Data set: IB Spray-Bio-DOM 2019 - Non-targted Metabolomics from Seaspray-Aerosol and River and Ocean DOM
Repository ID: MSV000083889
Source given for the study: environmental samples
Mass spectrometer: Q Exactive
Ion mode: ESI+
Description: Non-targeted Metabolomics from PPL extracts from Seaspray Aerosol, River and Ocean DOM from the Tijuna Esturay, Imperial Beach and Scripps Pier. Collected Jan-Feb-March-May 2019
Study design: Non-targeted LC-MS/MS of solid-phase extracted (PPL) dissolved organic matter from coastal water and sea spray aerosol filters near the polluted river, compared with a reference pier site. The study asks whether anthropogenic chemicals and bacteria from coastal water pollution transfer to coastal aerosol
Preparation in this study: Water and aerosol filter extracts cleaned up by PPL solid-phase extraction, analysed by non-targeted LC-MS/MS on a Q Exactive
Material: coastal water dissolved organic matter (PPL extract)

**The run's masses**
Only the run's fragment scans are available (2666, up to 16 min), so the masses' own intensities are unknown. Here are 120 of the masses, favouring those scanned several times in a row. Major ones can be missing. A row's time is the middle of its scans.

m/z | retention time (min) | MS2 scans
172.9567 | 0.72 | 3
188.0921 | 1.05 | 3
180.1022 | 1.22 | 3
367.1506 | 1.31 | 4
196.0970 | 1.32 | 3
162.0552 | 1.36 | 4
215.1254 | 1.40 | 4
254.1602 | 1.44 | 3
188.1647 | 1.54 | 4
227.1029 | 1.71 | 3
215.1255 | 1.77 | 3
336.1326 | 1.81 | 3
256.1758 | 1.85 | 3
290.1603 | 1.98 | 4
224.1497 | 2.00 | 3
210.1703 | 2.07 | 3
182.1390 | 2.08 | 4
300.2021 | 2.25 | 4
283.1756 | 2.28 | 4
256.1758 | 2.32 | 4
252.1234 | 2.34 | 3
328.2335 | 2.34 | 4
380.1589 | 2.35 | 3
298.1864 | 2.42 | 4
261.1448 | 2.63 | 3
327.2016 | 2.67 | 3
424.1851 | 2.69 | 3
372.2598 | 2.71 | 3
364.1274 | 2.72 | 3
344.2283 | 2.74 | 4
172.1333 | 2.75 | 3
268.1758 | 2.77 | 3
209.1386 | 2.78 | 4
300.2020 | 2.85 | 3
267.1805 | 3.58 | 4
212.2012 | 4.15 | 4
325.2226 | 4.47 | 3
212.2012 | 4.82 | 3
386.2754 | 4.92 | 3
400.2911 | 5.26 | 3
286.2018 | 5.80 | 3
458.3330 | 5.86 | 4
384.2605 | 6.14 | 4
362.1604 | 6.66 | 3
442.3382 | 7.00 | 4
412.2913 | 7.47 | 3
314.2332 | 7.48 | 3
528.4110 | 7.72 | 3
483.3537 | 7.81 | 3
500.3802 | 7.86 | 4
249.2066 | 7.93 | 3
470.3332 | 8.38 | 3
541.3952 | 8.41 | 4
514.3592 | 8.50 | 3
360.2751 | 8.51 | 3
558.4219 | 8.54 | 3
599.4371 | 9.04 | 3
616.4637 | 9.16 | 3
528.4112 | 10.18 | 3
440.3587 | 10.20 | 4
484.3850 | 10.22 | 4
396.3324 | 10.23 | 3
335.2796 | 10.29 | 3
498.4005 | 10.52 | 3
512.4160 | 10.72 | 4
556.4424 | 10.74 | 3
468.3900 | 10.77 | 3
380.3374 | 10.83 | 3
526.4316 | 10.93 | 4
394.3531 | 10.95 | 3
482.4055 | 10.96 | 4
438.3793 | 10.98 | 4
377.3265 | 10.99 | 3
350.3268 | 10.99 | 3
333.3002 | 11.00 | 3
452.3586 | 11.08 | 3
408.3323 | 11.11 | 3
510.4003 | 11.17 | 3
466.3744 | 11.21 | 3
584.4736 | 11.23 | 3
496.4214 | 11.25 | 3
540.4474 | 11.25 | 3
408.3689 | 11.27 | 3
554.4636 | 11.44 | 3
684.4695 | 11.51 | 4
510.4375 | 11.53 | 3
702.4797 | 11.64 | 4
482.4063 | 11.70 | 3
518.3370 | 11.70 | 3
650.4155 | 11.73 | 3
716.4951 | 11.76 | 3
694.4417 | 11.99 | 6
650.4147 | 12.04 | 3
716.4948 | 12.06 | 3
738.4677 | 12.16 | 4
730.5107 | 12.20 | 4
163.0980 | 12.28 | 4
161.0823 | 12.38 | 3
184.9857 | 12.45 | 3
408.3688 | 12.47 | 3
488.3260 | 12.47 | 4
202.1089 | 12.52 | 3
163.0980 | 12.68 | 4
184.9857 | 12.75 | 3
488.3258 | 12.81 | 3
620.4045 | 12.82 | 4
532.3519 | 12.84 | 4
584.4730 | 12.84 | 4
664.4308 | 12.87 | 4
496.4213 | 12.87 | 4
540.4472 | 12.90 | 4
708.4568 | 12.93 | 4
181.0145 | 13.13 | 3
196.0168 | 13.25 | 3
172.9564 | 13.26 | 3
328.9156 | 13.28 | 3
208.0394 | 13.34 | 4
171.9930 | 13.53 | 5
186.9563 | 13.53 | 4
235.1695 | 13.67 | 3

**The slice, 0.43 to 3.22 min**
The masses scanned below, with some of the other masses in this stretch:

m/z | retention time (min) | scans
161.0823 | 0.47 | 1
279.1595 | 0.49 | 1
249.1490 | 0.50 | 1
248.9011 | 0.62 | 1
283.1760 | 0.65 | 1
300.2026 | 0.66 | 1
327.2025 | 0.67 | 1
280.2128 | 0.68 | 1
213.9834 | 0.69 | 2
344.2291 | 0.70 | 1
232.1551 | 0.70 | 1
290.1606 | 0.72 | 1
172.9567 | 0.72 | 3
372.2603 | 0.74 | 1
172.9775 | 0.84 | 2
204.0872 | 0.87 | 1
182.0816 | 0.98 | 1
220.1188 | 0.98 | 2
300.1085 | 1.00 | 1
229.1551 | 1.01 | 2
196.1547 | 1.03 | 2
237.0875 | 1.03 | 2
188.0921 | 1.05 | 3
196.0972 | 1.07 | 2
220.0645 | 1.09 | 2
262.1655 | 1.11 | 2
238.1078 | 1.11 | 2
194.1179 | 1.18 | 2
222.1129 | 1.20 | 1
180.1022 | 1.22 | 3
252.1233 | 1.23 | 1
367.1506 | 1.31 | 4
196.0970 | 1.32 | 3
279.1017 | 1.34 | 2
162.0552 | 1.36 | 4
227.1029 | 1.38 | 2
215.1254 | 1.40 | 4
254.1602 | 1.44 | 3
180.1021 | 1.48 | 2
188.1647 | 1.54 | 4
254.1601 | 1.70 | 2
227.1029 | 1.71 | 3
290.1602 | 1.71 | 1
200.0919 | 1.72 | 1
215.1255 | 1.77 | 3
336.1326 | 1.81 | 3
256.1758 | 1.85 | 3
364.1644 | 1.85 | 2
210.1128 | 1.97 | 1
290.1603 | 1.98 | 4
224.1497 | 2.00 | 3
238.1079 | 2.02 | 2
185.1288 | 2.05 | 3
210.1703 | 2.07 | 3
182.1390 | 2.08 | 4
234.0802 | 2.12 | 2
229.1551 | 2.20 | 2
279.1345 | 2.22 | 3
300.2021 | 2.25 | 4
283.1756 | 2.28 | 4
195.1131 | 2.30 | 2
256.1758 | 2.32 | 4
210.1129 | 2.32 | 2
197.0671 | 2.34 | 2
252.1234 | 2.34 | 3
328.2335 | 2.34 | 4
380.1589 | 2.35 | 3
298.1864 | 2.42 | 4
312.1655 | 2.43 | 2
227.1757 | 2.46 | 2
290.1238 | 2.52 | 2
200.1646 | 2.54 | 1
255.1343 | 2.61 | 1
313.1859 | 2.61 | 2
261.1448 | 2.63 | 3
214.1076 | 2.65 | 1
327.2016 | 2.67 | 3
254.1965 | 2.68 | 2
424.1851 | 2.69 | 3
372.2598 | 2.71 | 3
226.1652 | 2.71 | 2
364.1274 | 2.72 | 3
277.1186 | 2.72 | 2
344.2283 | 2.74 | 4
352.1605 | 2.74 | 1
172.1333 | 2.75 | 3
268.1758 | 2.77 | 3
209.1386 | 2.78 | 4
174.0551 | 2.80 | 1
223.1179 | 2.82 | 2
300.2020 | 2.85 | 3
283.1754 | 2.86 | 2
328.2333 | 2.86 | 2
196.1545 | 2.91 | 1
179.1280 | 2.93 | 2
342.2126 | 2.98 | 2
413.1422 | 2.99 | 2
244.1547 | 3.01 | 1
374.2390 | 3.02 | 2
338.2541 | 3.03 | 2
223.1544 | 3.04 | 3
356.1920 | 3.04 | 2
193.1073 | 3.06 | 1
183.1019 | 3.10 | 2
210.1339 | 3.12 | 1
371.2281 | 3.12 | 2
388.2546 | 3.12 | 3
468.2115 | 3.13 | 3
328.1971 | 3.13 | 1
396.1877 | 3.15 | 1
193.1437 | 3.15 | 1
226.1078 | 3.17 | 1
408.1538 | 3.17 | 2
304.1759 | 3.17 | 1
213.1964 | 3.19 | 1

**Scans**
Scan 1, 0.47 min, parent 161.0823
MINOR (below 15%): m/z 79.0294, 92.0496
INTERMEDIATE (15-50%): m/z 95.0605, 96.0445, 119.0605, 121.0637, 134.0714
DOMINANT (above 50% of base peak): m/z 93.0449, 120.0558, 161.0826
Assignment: Composition C8H9N4+; not identified further. Confidence 0.97.
Annotated peaks:
161.0826: precursor
134.0714: C7H8N3+ (loss of HCN)
121.0637: C6H7N3+•
120.0558: C6H6N3+ (loss of C2H3N)
119.0605: C7H7N2+ (loss of CH2N2)
95.0605: C5H7N2+ (loss of C3H2N2)
93.0449: C5H5N2+ (loss of C3H4N2)
92.0496: C6H6N+ (loss of C2H3N3)
79.0294: C4H3N2+ (loss of C4H6N2)

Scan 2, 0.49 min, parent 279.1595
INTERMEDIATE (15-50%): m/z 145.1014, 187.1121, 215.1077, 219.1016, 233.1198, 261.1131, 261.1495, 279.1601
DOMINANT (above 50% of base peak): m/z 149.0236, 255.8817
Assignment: Ion C16H23O4+, likely [M+H]+ of C16H22O4; structure open. Confidence 1.00.
Annotated peaks:
279.1601: precursor
261.1495: C16H21O3+ (loss of H2O)
219.1016: C13H15O3+ (loss of C3H8O)
215.1077: C14H15O2+
187.1121: C13H15O+ (loss of C3H8O3)
149.0236: C8H5O3+
145.1014: C11H13+
Possible structures for C16H22O4 [M+H]+ (probability):
Dibutyl phthalate, CCCCOC(=O)c1ccccc1C(=O)OCCCC, p=0.16
Octyl hydrogen phthalate, CCCCCCCCOC(=O)c1ccccc1C(=O)O, p=0.05
MEHP, CCCCC(CC)COC(=O)c1ccccc1C(=O)O, p=0.04
Alpiniaterpene A, C=C1CCC(C(C)C(=O)O)C2C=C(C(=O)OC)CCC12, p=0.03
Diisobutyl phthalate, CC(C)COC(=O)c1ccccc1C(=O)OCC(C)C, p=0.03
none of these, p=0.69

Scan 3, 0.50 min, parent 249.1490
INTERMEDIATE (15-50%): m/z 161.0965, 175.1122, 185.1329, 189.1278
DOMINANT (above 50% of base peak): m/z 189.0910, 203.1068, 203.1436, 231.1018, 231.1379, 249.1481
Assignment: Ion C15H21O3+, likely [M+H]+ of C15H20O3; structure open. Confidence 0.76. Likely class: Prenol lipids.
Annotated peaks:
249.1481: precursor
231.1379: C15H19O2+ (loss of H2O)
203.1436: C14H19O+ (loss of CH2O2)
203.1068: C13H15O2+ (loss of C2H6O)
189.1278: C13H17O+ (loss of C2H4O2)
189.0910: C12H13O2+ (loss of C3H8O)
185.1329: C14H17+ (loss of CH2O2 + H2O)
175.1122: C12H15O+ (loss of C3H6O2)
161.0965: C11H13O+ (loss of C4H8O2)

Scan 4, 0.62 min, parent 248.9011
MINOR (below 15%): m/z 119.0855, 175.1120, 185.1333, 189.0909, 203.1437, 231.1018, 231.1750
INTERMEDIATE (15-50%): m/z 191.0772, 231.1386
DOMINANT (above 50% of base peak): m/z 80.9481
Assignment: No formula scored well. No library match.

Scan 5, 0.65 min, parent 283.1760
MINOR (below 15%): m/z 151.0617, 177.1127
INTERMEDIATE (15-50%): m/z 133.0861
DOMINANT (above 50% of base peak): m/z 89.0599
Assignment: [M+H]+, C12H26O7, OCCOCCOCCOCCOCCOCCO, Hexaethylene glycol [level 2].
Annotated peaks:
177.1127: C8H17O4+ from *CCOCCOCCOCCO
133.0861: C6H13O3+ from *CCOCCOCCO
89.0599: C4H9O2+ from *CCOCCO

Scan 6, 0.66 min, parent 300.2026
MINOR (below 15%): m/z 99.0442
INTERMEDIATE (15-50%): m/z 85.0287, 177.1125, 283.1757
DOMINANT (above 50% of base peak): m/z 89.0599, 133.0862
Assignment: Appears at about the same time as scan 5, and the two masses fit one molecule, C12H26O7, as [M+H]+ there and [M+NH4]+ here. Hexaethylene glycol, OCCOCCOCCOCCOCCOCCO or a close isomer (C12H26O7, [M+NH4]+). Confidence 0.93. Likely class: Organooxygen compounds.
Annotated peaks:
283.1757: C12H27O7+ (loss of NH3)
133.0862: C6H13O3+
99.0442: C5H7O2+
89.0599: C4H9O2+
85.0287: C4H5O2+
Possible structures for C12H26O7 [M+NH4]+ (probability):
Hexaethylene glycol, OCCOCCOCCOCCOCCOCCO, p=0.46
none of these, p=0.54

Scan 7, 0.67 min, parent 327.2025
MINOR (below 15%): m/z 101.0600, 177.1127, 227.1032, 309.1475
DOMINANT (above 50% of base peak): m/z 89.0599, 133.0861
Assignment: Likely heptaethylene glycol, OCCOCCOCCOCCOCCOCCOCCO or a close isomer (C14H30O8, [M+H]+). Confidence 0.80.
Annotated peaks:
177.1127: C8H17O4+
133.0861: C6H13O3+
101.0600: C5H9O2+
89.0599: C4H9O2+
Possible structures for C14H30O8 [M+H]+ (probability):
heptaethylene glycol, OCCOCCOCCOCCOCCOCCOCCO, p=0.42
none of these, p=0.58

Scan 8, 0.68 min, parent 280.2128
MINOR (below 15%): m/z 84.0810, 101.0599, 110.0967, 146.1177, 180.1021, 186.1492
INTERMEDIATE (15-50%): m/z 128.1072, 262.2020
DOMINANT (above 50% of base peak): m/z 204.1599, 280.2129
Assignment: Ion C13H30NO5+, likely [M+H]+ of C13H29NO5; structure open. Confidence 0.91.
Annotated peaks:
280.2129: precursor
262.2020: C13H28NO4+ (loss of H2O)
204.1599: C10H22NO3+ (loss of C3H8O2)
186.1492: C10H20NO2+
146.1177: C7H16NO2+
128.1072: C7H14NO+
110.0967: C7H12N+
101.0599: C5H9O2+
84.0810: C5H10N+

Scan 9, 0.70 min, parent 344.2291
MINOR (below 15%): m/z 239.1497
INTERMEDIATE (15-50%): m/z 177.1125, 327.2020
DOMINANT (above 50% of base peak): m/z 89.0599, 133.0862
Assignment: Elutes with scan 7, and together they fit one molecule, C14H30O8, as [M+H]+ there and [M+NH4]+ here. heptaethylene glycol, OCCOCCOCCOCCOCCOCCOCCO or a close isomer (C14H30O8, [M+NH4]+). Confidence 0.98. Likely class: Organooxygen compounds.
Annotated peaks:
327.2020: C14H31O8+ (loss of NH3)
239.1497: C10H23O6+
177.1125: C8H17O4+
133.0862: C6H13O3+
89.0599: C4H9O2+
Possible structures for C14H30O8 [M+NH4]+ (probability):
heptaethylene glycol, OCCOCCOCCOCCOCCOCCOCCO, p=0.48
none of these, p=0.52

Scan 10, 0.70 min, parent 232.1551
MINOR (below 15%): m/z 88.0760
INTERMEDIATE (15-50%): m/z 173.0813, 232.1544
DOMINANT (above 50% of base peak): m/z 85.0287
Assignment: acylcarnitine; CAR 4:0; C11H21NO4; [M+H]+.
Annotated peaks:
232.1544: precursor
173.0813: C8H13O4+ (loss of C3H9N)
88.0760: C4H10NO+
85.0287: C4H5O2+

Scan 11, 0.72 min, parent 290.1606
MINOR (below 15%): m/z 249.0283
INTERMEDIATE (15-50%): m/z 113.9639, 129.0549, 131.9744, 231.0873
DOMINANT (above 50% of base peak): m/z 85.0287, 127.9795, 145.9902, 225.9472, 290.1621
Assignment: Level 3: CAR 6:1;O2 | C13H23NO6 | [M+H]+. The places of the oxygens and of any double bond are not determined.
Annotated peaks:
290.1621: precursor
231.0873: C10H15O6+ (loss of C3H9N)
129.0549: C6H9O3+
85.0287: C4H5O2+

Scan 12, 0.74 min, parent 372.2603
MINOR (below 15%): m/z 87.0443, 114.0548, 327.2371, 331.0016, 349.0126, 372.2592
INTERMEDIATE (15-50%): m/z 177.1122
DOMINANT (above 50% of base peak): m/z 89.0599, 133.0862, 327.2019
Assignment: Ion C16H38NO8+, likely [M+NH4]+ of C16H34O8; structure open. Confidence 0.93.
Annotated peaks:
372.2592: precursor
327.2019: C14H31O8+ (loss of C2H7N)
177.1122: C8H17O4+
133.0862: C6H13O3+
89.0599: C4H9O2+
87.0443: C4H7O2+
Possible structures for C16H34O8 [M+NH4]+ (probability):
CCOCCOCCOCCOCCOCCOCCOCCO, p=0.20
none of these, p=0.80

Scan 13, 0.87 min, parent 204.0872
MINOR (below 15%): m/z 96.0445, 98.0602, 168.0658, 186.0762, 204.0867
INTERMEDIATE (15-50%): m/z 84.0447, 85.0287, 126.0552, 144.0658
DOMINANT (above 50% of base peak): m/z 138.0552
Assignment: Composition C8H14NO5+; not identified further. May be an in-source fragment. Confidence 1.00.
Annotated peaks:
204.0867: precursor
186.0762: C8H12NO4+ (loss of H2O)
168.0658: C8H10NO3+ (loss of 2 H2O)
144.0658: C6H10NO3+ (loss of C2H4O2)
138.0552: C7H8NO2+
126.0552: C6H8NO2+ (loss of C2H6O3)
98.0602: C5H8NO+
96.0445: C5H6NO+
85.0287: C4H5O2+
84.0447: C4H6NO+

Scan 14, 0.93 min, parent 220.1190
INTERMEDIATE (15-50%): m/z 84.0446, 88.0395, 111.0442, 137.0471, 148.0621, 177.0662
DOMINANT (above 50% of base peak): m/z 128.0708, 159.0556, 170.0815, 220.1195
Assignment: Composition C9H18NO5+; not identified further. Confidence 0.91.
Annotated peaks:
220.1195: precursor
170.0815: C8H12NO3+
137.0471: C7H7NO2+•
128.0708: C6H10NO2+ (loss of C3H8O3)
111.0442: C6H7O2+
88.0395: C3H6NO2+
84.0446: C4H6NO+

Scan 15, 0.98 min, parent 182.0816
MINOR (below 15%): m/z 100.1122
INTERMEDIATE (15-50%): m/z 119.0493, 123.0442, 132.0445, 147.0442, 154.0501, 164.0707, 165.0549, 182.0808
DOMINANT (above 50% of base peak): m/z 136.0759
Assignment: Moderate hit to Tyrosine, NC(Cc1ccc(O)cc1)C(=O)O; C9H11NO3 as [M+H]+. The formula is firmer than the structure.
Annotated peaks:
182.0808: precursor
165.0549: C9H9O3+ (loss of NH3)
147.0442: C9H7O2+ (loss of H2O + NH3)
136.0759: C8H10NO+ (loss of CH2O2)
123.0442: C7H7O2+ (loss of C2H5NO)
119.0493: C8H7O+ (loss of CH5NO2)

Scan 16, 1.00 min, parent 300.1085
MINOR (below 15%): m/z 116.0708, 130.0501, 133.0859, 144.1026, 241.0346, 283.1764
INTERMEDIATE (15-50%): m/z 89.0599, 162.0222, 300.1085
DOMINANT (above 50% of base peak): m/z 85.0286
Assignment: Low-mass fragments fit 144.1026 C7H14NO2+, 133.0859 C6H13O3+, 116.0708 C5H10NO2+, 89.0599 C4H9O2+, 85.0286 C4H5O2+. Possible markers: 89.0599 (polyethylene glycol unit). Ranked ion formulas (unconfirmed): C13H18NO7+, score 0.25. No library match.

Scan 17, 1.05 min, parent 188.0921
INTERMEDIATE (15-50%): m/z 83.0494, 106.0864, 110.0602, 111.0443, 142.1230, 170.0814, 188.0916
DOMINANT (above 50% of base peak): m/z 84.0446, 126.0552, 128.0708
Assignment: Composition C8H14NO4+; not identified further. Confidence 1.00.
Annotated peaks:
188.0916: precursor
170.0814: C8H12NO3+ (loss of H2O)
128.0708: C6H10NO2+ (loss of C2H4O2)
126.0552: C6H8NO2+ (loss of C2H6O2)
111.0443: C6H7O2+ (loss of C2H7NO2)
110.0602: C6H8NO+ (loss of C2H6O3)
106.0864: C4H12NO2+ (loss of C4H2O2)
84.0446: C4H6NO+
83.0494: C5H7O+

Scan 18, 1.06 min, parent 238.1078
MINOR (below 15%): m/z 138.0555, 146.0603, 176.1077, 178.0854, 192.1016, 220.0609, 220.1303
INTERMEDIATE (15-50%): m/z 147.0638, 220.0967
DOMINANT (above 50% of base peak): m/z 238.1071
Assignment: Composition C12H16NO4+; not identified further. Confidence 1.00.
Annotated peaks:
238.1071: precursor
220.0967: C12H14NO3+ (loss of H2O)
192.1016: C11H14NO2+ (loss of CH2O2)
176.1077: C11H14NO+ (loss of CH2O3)
146.0603: C9H8NO+ (loss of C3H8O3)
138.0555: C7H8NO2+

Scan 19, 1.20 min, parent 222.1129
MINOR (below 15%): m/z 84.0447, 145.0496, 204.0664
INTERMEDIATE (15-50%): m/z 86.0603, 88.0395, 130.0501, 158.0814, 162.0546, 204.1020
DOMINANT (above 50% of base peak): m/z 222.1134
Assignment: Composition C12H16NO3+; not identified further. Confidence 0.99.
Annotated peaks:
222.1134: precursor
204.1020: C12H14NO2+ (loss of H2O)
162.0546: C9H8NO2+ (loss of C3H8O)
158.0814: C7H12NO3+ (loss of C5H4)
130.0501: C5H8NO3+ (loss of C7H8)
88.0395: C3H6NO2+
86.0603: C4H8NO+
84.0447: C4H6NO+

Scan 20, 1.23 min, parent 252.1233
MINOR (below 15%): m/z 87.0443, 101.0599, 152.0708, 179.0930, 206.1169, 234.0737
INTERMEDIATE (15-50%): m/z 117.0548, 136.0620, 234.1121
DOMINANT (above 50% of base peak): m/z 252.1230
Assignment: Composition C13H18NO4+; not identified further. Confidence 0.99.
Annotated peaks:
252.1230: precursor
234.1121: C13H16NO3+ (loss of H2O)
206.1169: C12H16NO2+ (loss of CH2O2)
152.0708: C8H10NO2+
117.0548: C5H9O3+
101.0599: C5H9O2+
87.0443: C4H7O2+

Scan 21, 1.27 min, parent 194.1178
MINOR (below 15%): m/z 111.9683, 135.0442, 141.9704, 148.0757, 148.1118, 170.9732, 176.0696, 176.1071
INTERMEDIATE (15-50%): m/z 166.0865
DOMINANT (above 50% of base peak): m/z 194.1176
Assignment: Composition C11H16NO2+; not identified further. Confidence 0.99.
Annotated peaks:
194.1176: precursor
176.1071: C11H14NO+ (loss of H2O)
166.0865: C9H12NO2+ (loss of C2H4)
148.1118: C10H14N+ (loss of CH2O2)
148.0757: C9H10NO+ (loss of C2H6O)
135.0442: C8H7O2+ (loss of C3H9N)

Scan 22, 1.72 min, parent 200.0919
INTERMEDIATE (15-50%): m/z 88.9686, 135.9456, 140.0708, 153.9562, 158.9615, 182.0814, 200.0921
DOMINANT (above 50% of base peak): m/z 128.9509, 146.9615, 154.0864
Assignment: Composition C9H14NO4+; not identified further. Much of the strong signal is not assigned to this ion.

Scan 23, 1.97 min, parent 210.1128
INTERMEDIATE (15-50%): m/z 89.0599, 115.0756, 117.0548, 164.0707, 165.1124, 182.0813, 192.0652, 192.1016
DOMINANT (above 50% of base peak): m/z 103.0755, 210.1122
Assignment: Ion C11H16NO3+, likely [M+H]+ of C11H15NO3; structure open. Confidence 0.78.
Annotated peaks:
210.1122: precursor
192.1016: C11H14NO2+ (loss of H2O)
182.0813: C9H12NO3+ (loss of C2H4)
164.0707: C9H10NO2+ (loss of C2H6O)
117.0548: C5H9O3+ (loss of C6H7N)
115.0756: C6H11O2+ (loss of C5H5NO)
103.0755: C5H11O2+

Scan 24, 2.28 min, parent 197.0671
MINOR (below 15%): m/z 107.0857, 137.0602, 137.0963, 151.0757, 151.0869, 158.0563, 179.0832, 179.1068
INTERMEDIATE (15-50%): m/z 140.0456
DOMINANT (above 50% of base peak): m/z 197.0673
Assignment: Ion C7H9N4O3+, likely [M+H]+ of C7H8N4O3; structure open. Confidence 0.98.
Annotated peaks:
197.0673: precursor
158.0563: C5H8N3O3+ (loss of C2HN)
140.0456: C5H6N3O2+ (loss of C2H3NO)
Possible structures for C7H8N4O3 [M+H]+ (probability):
1,7-dimethyluric acid, Cn1c(=O)[nH]c2[nH]c(=O)n(C)c2c1=O, p=0.16
none of these, p=0.84

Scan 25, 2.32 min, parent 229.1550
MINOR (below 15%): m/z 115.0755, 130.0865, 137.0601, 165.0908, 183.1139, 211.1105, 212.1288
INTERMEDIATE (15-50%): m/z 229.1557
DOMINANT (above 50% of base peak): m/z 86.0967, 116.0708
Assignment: Ion C11H21N2O3+, likely [M+H]+ of C11H20N2O3; structure open. Confidence 0.92. Likely class: Carboxylic acids and derivatives.
Annotated peaks:
229.1557: precursor
212.1288: C11H18NO3+ (loss of NH3)
183.1139: C9H15N2O2+ (loss of C2H6O)
165.0908: C10H13O2+
137.0601: C8H9O2+
130.0865: C6H12NO2+ (loss of C5H9NO)
116.0708: C5H10NO2+
115.0755: C6H11O2+
86.0967: C5H12N+
Possible structures for C11H20N2O3 [M+H]+ (probability):
H-Ile-Pro-OH, CCC(C)C(N)C(=O)N1CCCC1C(=O)O, p=0.27
Leucylproline, CC(C)CC(N)C(=O)N1CCCC1C(=O)O, p=0.17
none of these, p=0.56

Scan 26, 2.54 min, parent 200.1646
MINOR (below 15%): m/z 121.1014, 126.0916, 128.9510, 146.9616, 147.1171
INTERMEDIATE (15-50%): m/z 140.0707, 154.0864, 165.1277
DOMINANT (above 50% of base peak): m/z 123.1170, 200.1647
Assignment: Composition C11H22NO2+; not identified further. Confidence 0.94.
Annotated peaks:
200.1647: precursor
165.1277: C11H17O+ (loss of H2O + NH3)
147.1171: C11H15+ (loss of 2 H2O + NH3)
126.0916: C7H12NO+ (loss of C4H10O)
123.1170: C9H15+ (loss of C2H7NO2)
121.1014: C9H13+

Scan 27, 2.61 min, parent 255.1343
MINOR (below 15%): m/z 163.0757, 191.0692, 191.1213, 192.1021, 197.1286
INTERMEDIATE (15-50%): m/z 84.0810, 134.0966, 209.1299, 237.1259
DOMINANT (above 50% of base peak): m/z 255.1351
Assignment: Ion C12H19N2O4+, likely [M+H]+ of C12H18N2O4; structure open. Confidence 0.73.
Annotated peaks:
255.1351: precursor
197.1286: C10H17N2O2+ (loss of C2H2O2)
192.1021: C11H14NO2+ (loss of CH5NO2)
163.0757: C10H11O2+ (loss of C2H8N2O2)
134.0966: C9H12N+
84.0810: C5H10N+

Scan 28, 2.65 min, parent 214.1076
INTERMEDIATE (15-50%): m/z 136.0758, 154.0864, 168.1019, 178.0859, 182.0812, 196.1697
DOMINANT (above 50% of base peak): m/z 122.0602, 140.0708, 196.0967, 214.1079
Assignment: Ion C10H16NO4+, likely [M+H]+ of C10H15NO4; structure open. Confidence 0.85.
Annotated peaks:
214.1079: precursor
196.0967: C10H14NO3+ (loss of H2O)
182.0812: C9H12NO3+ (loss of CH4O)
178.0859: C10H12NO2+ (loss of 2 H2O)
168.1019: C9H14NO2+ (loss of CH2O2)
154.0864: C8H12NO2+ (loss of C2H4O2)
140.0708: C7H10NO2+ (loss of C3H6O2)
136.0758: C8H10NO+ (loss of C2H6O3)
122.0602: C7H8NO+ (loss of C3H8O3)

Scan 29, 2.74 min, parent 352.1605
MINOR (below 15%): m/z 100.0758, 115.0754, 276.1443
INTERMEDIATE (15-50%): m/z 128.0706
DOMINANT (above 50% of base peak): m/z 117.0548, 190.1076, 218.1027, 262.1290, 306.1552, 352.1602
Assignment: Composition C14H26NO9+; not identified further. Confidence 1.00.
Annotated peaks:
352.1602: precursor
306.1552: C13H24NO7+ (loss of CH2O2)
276.1443: C12H22NO6+ (loss of C2H4O3)
262.1290: C11H20NO6+ (loss of C3H6O3)
218.1027: C9H16NO5+
190.1076: C8H16NO4+
128.0706: C6H10NO2+
117.0548: C5H9O3+
115.0754: C6H11O2+
100.0758: C5H10NO+

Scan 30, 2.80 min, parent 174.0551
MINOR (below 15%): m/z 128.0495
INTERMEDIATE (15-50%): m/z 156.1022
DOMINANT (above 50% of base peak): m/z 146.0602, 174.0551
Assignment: Ion C10H8NO2+, likely [M+H]+ of C10H7NO2; structure open. Confidence 0.96.
Annotated peaks:
174.0551: precursor
146.0602: C9H8NO+ (loss of CO)
128.0495: C9H6N+ (loss of CH2O2)
Possible structures for C10H7NO2 [M+H]+ (probability):
2-quinolinecarboxylic acid, O=C(O)c1ccc2ccccc2n1, p=0.47
none of these, p=0.53

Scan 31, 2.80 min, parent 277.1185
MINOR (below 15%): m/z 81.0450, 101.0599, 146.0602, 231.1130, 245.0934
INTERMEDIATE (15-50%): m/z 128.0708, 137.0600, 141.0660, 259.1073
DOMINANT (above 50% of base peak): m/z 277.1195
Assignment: Composition C14H17N2O4+; not identified further. Confidence 1.00.
Annotated peaks:
277.1195: precursor
259.1073: C14H15N2O3+ (loss of H2O)
245.0934: C13H13N2O3+ (loss of CH4O)
231.1130: C13H15N2O2+ (loss of CH2O2)
146.0602: C9H8NO+
141.0660: C6H9N2O2+
137.0600: C8H9O2+
128.0708: C6H10NO2+
101.0599: C5H9O2+
81.0450: C4H5N2+

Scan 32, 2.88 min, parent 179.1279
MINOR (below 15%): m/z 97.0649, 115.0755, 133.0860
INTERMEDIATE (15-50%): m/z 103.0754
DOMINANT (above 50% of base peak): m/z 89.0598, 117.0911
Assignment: Composition C8H19O4+; not identified further. Confidence 1.00.
Annotated peaks:
133.0860: C6H13O3+ (loss of C2H6O)
117.0911: C6H13O2+ (loss of C2H6O2)
115.0755: C6H11O2+
103.0754: C5H11O2+ (loss of C3H8O2)
97.0649: C6H9O+
89.0598: C4H9O2+ (loss of C4H10O2)

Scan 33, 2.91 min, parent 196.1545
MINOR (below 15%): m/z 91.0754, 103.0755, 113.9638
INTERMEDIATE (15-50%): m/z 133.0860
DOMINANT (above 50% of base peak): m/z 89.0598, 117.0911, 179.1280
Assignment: Likely 2-[2-(2-Ethoxyethoxy)ethoxy]ethanol, CCOCCOCCOCCO (C8H18O4, [M+NH4]+). Confidence 0.74. Likely class: Organooxygen compounds.
Annotated peaks:
179.1280: C8H19O4+ (loss of NH3)
133.0860: C6H13O3+
117.0911: C6H13O2+ from *CCOCCOCC
103.0755: C5H11O2+ from *COCCOCC
91.0754: C4H11O2+
89.0598: C4H9O2+
Possible structures for C8H18O4 [M+NH4]+ (probability):
2-[2-(2-Ethoxyethoxy)ethoxy]ethanol, CCOCCOCCOCCO, p=0.74
none of these, p=0.26

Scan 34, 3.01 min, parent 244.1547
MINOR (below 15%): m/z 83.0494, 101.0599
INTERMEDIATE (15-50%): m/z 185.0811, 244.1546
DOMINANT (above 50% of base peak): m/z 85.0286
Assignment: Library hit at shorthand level: CAR 5:1 | C12H22NO4 | [M]+.
Annotated peaks:
244.1546: precursor
185.0811: C9H13O4+ (loss of C3H9N)
101.0599: C5H9O2+
85.0286: C4H5O2+
83.0494: C5H7O+

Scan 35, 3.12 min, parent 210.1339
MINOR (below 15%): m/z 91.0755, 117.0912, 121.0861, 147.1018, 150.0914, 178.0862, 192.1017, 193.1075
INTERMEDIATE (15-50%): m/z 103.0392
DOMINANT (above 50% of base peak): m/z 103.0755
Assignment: Composition C8H20NO5+; not identified further. Confidence 0.99.
Annotated peaks:
193.1075: C8H17O5+ (loss of NH3)
147.1018: C7H15O3+ (loss of CH5NO2)
121.0861: C5H13O3+ (loss of C3H7NO2)
117.0912: C6H13O2+ (loss of C2H7NO3)
103.0755: C5H11O2+
103.0392: C4H7O3+
91.0755: C4H11O2+

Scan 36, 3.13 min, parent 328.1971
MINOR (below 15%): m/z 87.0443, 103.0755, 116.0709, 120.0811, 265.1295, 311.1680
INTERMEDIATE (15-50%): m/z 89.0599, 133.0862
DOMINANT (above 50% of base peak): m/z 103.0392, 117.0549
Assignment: Composition C13H30NO8+; not identified further. Confidence 1.00. Likely class: Carboxylic acids and derivatives.
Annotated peaks:
265.1295: C11H21O7+
133.0862: C6H13O3+
117.0549: C5H9O3+
103.0755: C5H11O2+
103.0392: C4H7O3+
89.0599: C4H9O2+
87.0443: C4H7O2+

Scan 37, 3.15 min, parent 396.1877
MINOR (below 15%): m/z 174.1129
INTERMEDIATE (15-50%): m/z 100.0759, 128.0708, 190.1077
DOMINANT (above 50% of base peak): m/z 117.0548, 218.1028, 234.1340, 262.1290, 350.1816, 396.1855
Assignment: Ion C16H30NO10+, likely [M+H]+ of C16H29NO10; structure open. Confidence 0.97.
Annotated peaks:
396.1855: precursor
350.1816: C15H28NO8+ (loss of CH2O2)
262.1290: C11H20NO6+
234.1340: C10H20NO5+
218.1028: C9H16NO5+
190.1077: C8H16NO4+
174.1129: C8H16NO3+
128.0708: C6H10NO2+
117.0548: C5H9O3+
100.0759: C5H10NO+

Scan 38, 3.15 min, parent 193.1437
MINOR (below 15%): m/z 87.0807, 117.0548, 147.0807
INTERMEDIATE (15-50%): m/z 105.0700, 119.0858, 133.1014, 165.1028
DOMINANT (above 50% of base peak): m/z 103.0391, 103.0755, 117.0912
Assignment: Ion C9H21O4+, likely [M+H]+ of C9H20O4; structure open. Confidence 0.98.
Annotated peaks:
117.0912: C6H13O2+ (loss of C3H8O2)
105.0700: C8H9+
103.0755: C5H11O2+ (loss of C4H10O2)
103.0391: C4H7O3+
87.0807: C5H11O+

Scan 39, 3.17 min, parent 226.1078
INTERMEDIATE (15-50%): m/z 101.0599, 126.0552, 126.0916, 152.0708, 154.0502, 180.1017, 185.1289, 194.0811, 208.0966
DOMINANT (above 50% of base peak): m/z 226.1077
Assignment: Ion C11H16NO4+, likely [M+H]+ of C11H15NO4; structure open. Confidence 0.92.
Annotated peaks:
226.1077: precursor
208.0966: C11H14NO3+ (loss of H2O)
194.0811: C10H12NO3+ (loss of CH4O)
180.1017: C10H14NO2+ (loss of CH2O2)
154.0502: C7H8NO3+ (loss of C4H8O)
152.0708: C8H10NO2+ (loss of C3H6O2)
126.0916: C7H12NO+
126.0552: C6H8NO2+
101.0599: C5H9O2+
Possible structures for C11H15NO4 [M+H]+ (probability):
3-methoxypropyl 5-amino-2-hydroxybenzoate, COCCCOC(=O)c1cc(N)ccc1O, p=0.14
CC(O)C(C)OC(=O)c1cc(N)ccc1O (in silico), p=0.13
none of these, p=0.73

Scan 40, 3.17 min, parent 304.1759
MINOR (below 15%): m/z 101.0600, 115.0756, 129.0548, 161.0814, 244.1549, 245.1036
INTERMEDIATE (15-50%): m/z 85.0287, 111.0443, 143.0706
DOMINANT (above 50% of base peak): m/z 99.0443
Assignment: Level 3: CAR 7:1;O2 | C14H25NO6 | [M+H]+.
Annotated peaks:
244.1549: C12H22NO4+ (loss of C2H4O2)
161.0814: C7H13O4+
143.0706: C7H11O3+
129.0548: C6H9O3+
115.0756: C6H11O2+
111.0443: C6H7O2+
101.0600: C5H9O2+
99.0443: C5H7O2+
85.0287: C4H5O2+

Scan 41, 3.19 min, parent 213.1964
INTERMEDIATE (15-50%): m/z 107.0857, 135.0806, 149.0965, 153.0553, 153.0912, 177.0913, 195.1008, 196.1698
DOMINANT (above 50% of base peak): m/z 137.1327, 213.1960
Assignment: Ion formula probably C12H25N2O+.

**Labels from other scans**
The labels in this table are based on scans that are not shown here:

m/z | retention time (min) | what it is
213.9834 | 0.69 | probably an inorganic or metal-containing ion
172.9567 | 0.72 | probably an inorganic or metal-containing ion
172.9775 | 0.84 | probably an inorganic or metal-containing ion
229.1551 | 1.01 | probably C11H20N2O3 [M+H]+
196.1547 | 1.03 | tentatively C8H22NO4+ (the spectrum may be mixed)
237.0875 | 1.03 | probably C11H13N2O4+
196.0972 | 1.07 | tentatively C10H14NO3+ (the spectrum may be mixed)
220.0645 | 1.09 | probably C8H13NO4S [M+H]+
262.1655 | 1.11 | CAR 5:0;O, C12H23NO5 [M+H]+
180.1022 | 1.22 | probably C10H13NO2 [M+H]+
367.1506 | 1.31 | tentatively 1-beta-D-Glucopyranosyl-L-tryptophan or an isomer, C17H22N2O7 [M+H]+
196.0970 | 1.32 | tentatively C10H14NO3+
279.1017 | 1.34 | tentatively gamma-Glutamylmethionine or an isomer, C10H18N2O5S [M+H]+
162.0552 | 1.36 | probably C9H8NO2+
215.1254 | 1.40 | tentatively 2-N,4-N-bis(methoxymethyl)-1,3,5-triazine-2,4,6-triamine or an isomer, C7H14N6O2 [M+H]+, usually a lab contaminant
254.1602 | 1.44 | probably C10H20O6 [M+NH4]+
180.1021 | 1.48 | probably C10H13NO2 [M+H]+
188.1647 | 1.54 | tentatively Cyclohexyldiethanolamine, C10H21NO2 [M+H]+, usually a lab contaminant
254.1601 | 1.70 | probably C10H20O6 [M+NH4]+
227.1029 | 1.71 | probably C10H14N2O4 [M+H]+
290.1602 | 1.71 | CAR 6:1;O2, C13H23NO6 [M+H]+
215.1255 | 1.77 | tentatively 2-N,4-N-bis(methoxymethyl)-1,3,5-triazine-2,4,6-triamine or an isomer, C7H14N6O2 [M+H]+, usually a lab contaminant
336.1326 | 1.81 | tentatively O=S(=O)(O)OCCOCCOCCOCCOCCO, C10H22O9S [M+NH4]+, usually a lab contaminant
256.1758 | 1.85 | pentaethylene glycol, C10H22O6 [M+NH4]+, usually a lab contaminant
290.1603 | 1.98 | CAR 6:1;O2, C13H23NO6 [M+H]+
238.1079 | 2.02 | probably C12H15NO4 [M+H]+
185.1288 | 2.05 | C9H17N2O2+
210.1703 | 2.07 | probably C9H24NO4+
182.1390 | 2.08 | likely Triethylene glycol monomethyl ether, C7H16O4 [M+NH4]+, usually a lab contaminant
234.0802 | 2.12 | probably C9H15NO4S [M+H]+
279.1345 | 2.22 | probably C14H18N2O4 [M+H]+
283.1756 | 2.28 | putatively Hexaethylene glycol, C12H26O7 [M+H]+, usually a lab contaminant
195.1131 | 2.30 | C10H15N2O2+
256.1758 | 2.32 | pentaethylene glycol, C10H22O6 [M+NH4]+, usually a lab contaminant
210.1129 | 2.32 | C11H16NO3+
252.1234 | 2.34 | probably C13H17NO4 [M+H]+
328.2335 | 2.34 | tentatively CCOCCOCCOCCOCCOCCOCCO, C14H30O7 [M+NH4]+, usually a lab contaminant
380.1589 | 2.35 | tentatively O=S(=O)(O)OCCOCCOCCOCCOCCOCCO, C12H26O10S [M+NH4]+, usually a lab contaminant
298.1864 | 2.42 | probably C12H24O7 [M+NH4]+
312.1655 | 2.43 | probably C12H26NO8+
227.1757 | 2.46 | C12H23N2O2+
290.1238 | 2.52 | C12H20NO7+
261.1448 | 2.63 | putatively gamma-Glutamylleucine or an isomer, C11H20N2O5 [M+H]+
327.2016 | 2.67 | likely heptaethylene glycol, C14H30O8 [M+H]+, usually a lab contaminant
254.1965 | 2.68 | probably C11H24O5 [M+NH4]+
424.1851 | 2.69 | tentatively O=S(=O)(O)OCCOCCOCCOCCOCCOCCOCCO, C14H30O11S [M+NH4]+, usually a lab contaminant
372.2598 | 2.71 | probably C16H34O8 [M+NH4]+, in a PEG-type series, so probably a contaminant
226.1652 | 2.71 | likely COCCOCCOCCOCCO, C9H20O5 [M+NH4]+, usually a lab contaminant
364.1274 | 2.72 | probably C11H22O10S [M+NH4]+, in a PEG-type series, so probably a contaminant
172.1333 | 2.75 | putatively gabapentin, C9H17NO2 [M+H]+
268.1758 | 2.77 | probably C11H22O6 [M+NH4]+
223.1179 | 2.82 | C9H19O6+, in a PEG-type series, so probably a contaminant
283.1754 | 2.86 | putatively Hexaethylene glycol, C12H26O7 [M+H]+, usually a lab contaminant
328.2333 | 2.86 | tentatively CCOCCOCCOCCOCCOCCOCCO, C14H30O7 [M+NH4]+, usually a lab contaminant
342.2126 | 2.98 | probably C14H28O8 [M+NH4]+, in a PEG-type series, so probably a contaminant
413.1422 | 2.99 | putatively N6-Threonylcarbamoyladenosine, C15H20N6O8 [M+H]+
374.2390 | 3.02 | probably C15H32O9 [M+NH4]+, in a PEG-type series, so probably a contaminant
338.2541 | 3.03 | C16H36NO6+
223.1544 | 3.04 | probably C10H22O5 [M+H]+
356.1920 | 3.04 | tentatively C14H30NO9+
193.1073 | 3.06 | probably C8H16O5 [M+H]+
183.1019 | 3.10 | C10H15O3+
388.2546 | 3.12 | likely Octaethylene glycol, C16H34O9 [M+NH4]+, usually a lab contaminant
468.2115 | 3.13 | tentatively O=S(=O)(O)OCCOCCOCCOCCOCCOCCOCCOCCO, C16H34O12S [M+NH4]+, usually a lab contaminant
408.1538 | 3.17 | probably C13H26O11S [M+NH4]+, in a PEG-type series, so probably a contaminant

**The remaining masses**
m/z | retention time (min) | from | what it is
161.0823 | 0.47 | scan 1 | C8H9N4+
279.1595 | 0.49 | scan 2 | probably C16H22O4 [M+H]+
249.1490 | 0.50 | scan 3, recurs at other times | probably C15H20O3 [M+H]+ (perhaps background, or a peak's tail)
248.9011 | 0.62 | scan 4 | unknown
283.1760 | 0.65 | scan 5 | putatively Hexaethylene glycol, C12H26O7 [M+H]+, usually a lab contaminant
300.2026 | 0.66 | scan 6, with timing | probably [M+NH4]+ of the molecule that gives 283.1760 (putatively Hexaethylene glycol), usually a lab contaminant
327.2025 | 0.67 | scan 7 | likely heptaethylene glycol or an isomer, C14H30O8 [M+H]+, usually a lab contaminant
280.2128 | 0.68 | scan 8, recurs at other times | probably C13H29NO5 [M+H]+ (perhaps background, or a peak's tail)
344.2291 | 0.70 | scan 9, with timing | probably [M+NH4]+ of the molecule that gives 327.2025 (likely heptaethylene glycol or an isomer), usually a lab contaminant
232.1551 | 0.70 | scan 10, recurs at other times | CAR 4:0, C11H21NO4 [M+H]+ (perhaps background, or a peak's tail)
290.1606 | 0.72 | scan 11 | CAR 6:1;O2, C13H23NO6 [M+H]+
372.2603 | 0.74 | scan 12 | probably C16H34O8 [M+NH4]+
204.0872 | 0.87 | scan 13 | C8H14NO5+
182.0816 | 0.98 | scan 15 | tentatively Tyrosine or an isomer, C9H11NO3 [M+H]+
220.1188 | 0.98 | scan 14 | C9H18NO5+
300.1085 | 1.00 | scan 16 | unknown
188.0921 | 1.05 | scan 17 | C8H14NO4+
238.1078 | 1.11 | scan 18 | C12H16NO4+
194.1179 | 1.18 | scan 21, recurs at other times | C11H16NO2+ (perhaps background, or a peak's tail)
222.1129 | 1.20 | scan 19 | C12H16NO3+
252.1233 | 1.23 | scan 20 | C13H18NO4+
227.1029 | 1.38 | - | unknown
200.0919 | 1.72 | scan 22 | probably C9H14NO4+ (the spectrum may be mixed)
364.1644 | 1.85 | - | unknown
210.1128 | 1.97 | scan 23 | probably C11H15NO3 [M+H]+
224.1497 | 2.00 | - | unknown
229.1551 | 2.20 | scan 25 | probably C11H20N2O3 [M+H]+
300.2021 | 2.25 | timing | probably [M+NH4]+ of the molecule that gives 283.1756 (putatively Hexaethylene glycol), usually a lab contaminant
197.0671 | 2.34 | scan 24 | probably C7H8N4O3 [M+H]+
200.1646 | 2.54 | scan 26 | C11H22NO2+
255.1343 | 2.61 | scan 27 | probably C12H18N2O4 [M+H]+
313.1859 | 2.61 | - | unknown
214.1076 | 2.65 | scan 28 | probably C10H15NO4 [M+H]+
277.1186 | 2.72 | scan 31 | C14H17N2O4+
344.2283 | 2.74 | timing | probably [M+NH4]+ of the molecule that gives 327.2016 (likely heptaethylene glycol), usually a lab contaminant
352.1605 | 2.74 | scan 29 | C14H26NO9+
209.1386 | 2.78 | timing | probably [M+H]+ of the molecule that gives 226.1652 (likely COCCOCCOCCOCCO), usually a lab contaminant
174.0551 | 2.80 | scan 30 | probably C10H7NO2 [M+H]+
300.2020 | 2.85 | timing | probably [M+NH4]+ of the molecule that gives 283.1754 (putatively Hexaethylene glycol), usually a lab contaminant
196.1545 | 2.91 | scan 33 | likely 2-[2-(2-Ethoxyethoxy)ethoxy]ethanol, C8H18O4 [M+NH4]+, usually a lab contaminant
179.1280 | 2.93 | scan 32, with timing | probably [M+H]+ of the molecule that gives 196.1545 (likely 2-[2-(2-Ethoxyethoxy)ethoxy]ethanol), usually a lab contaminant
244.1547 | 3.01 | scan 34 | putatively CAR 5:1, C12H22NO4 [M]+
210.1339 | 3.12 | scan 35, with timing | probably [M+NH4]+ of the molecule that gives 193.1073 (C8H16O5)
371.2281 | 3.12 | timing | probably [M+H]+ of the molecule that gives 388.2546 (likely Octaethylene glycol), usually a lab contaminant
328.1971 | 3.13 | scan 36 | C13H30NO8+, in a PEG-type series, so probably a contaminant
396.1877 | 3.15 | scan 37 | probably C16H29NO10 [M+H]+
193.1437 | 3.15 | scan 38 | probably C9H20O4 [M+H]+
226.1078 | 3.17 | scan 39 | probably C11H15NO4 [M+H]+
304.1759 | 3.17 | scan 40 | CAR 7:1;O2, C14H25NO6 [M+H]+
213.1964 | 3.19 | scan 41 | tentatively C12H25N2O+

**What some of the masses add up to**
- At 0.65 min, 2 masses probably come from one molecule, putatively Hexaethylene glycol (C12H26O7), usually a lab contaminant: 283.1760 [M+H]+ and 300.2026 [M+NH4]+.
- At 0.67 min, 2 masses probably come from one molecule, likely heptaethylene glycol or an isomer (C14H30O8), usually a lab contaminant: 327.2025 [M+H]+ and 344.2291 [M+NH4]+.
- At 2.28 min, 2 masses probably come from one molecule, putatively Hexaethylene glycol (C12H26O7), usually a lab contaminant: 283.1756 [M+H]+ and 300.2021 [M+NH4]+.
- At 2.67 min, 2 masses probably come from one molecule, likely heptaethylene glycol (C14H30O8), usually a lab contaminant: 327.2016 [M+H]+ and 344.2283 [M+NH4]+.
- At 2.71 min, 2 masses probably come from one molecule, likely COCCOCCOCCOCCO (C9H20O5), usually a lab contaminant: 226.1652 [M+NH4]+ and 209.1386 [M+H]+.
- At 2.86 min, 2 masses probably come from one molecule, putatively Hexaethylene glycol (C12H26O7), usually a lab contaminant: 283.1754 [M+H]+ and 300.2020 [M+NH4]+.
- At 2.91 min, 2 masses probably come from one molecule, likely 2-[2-(2-Ethoxyethoxy)ethoxy]ethanol (C8H18O4), usually a lab contaminant: 196.1545 [M+NH4]+ and 179.1280 [M+H]+.
- At 3.06 min, 2 masses probably come from one molecule, C8H16O5: 193.1073 [M+H]+ and 210.1339 [M+NH4]+.
- At 3.12 min, 2 masses probably come from one molecule, likely Octaethylene glycol (C16H34O9), usually a lab contaminant: 388.2546 [M+NH4]+ and 371.2281 [M+H]+.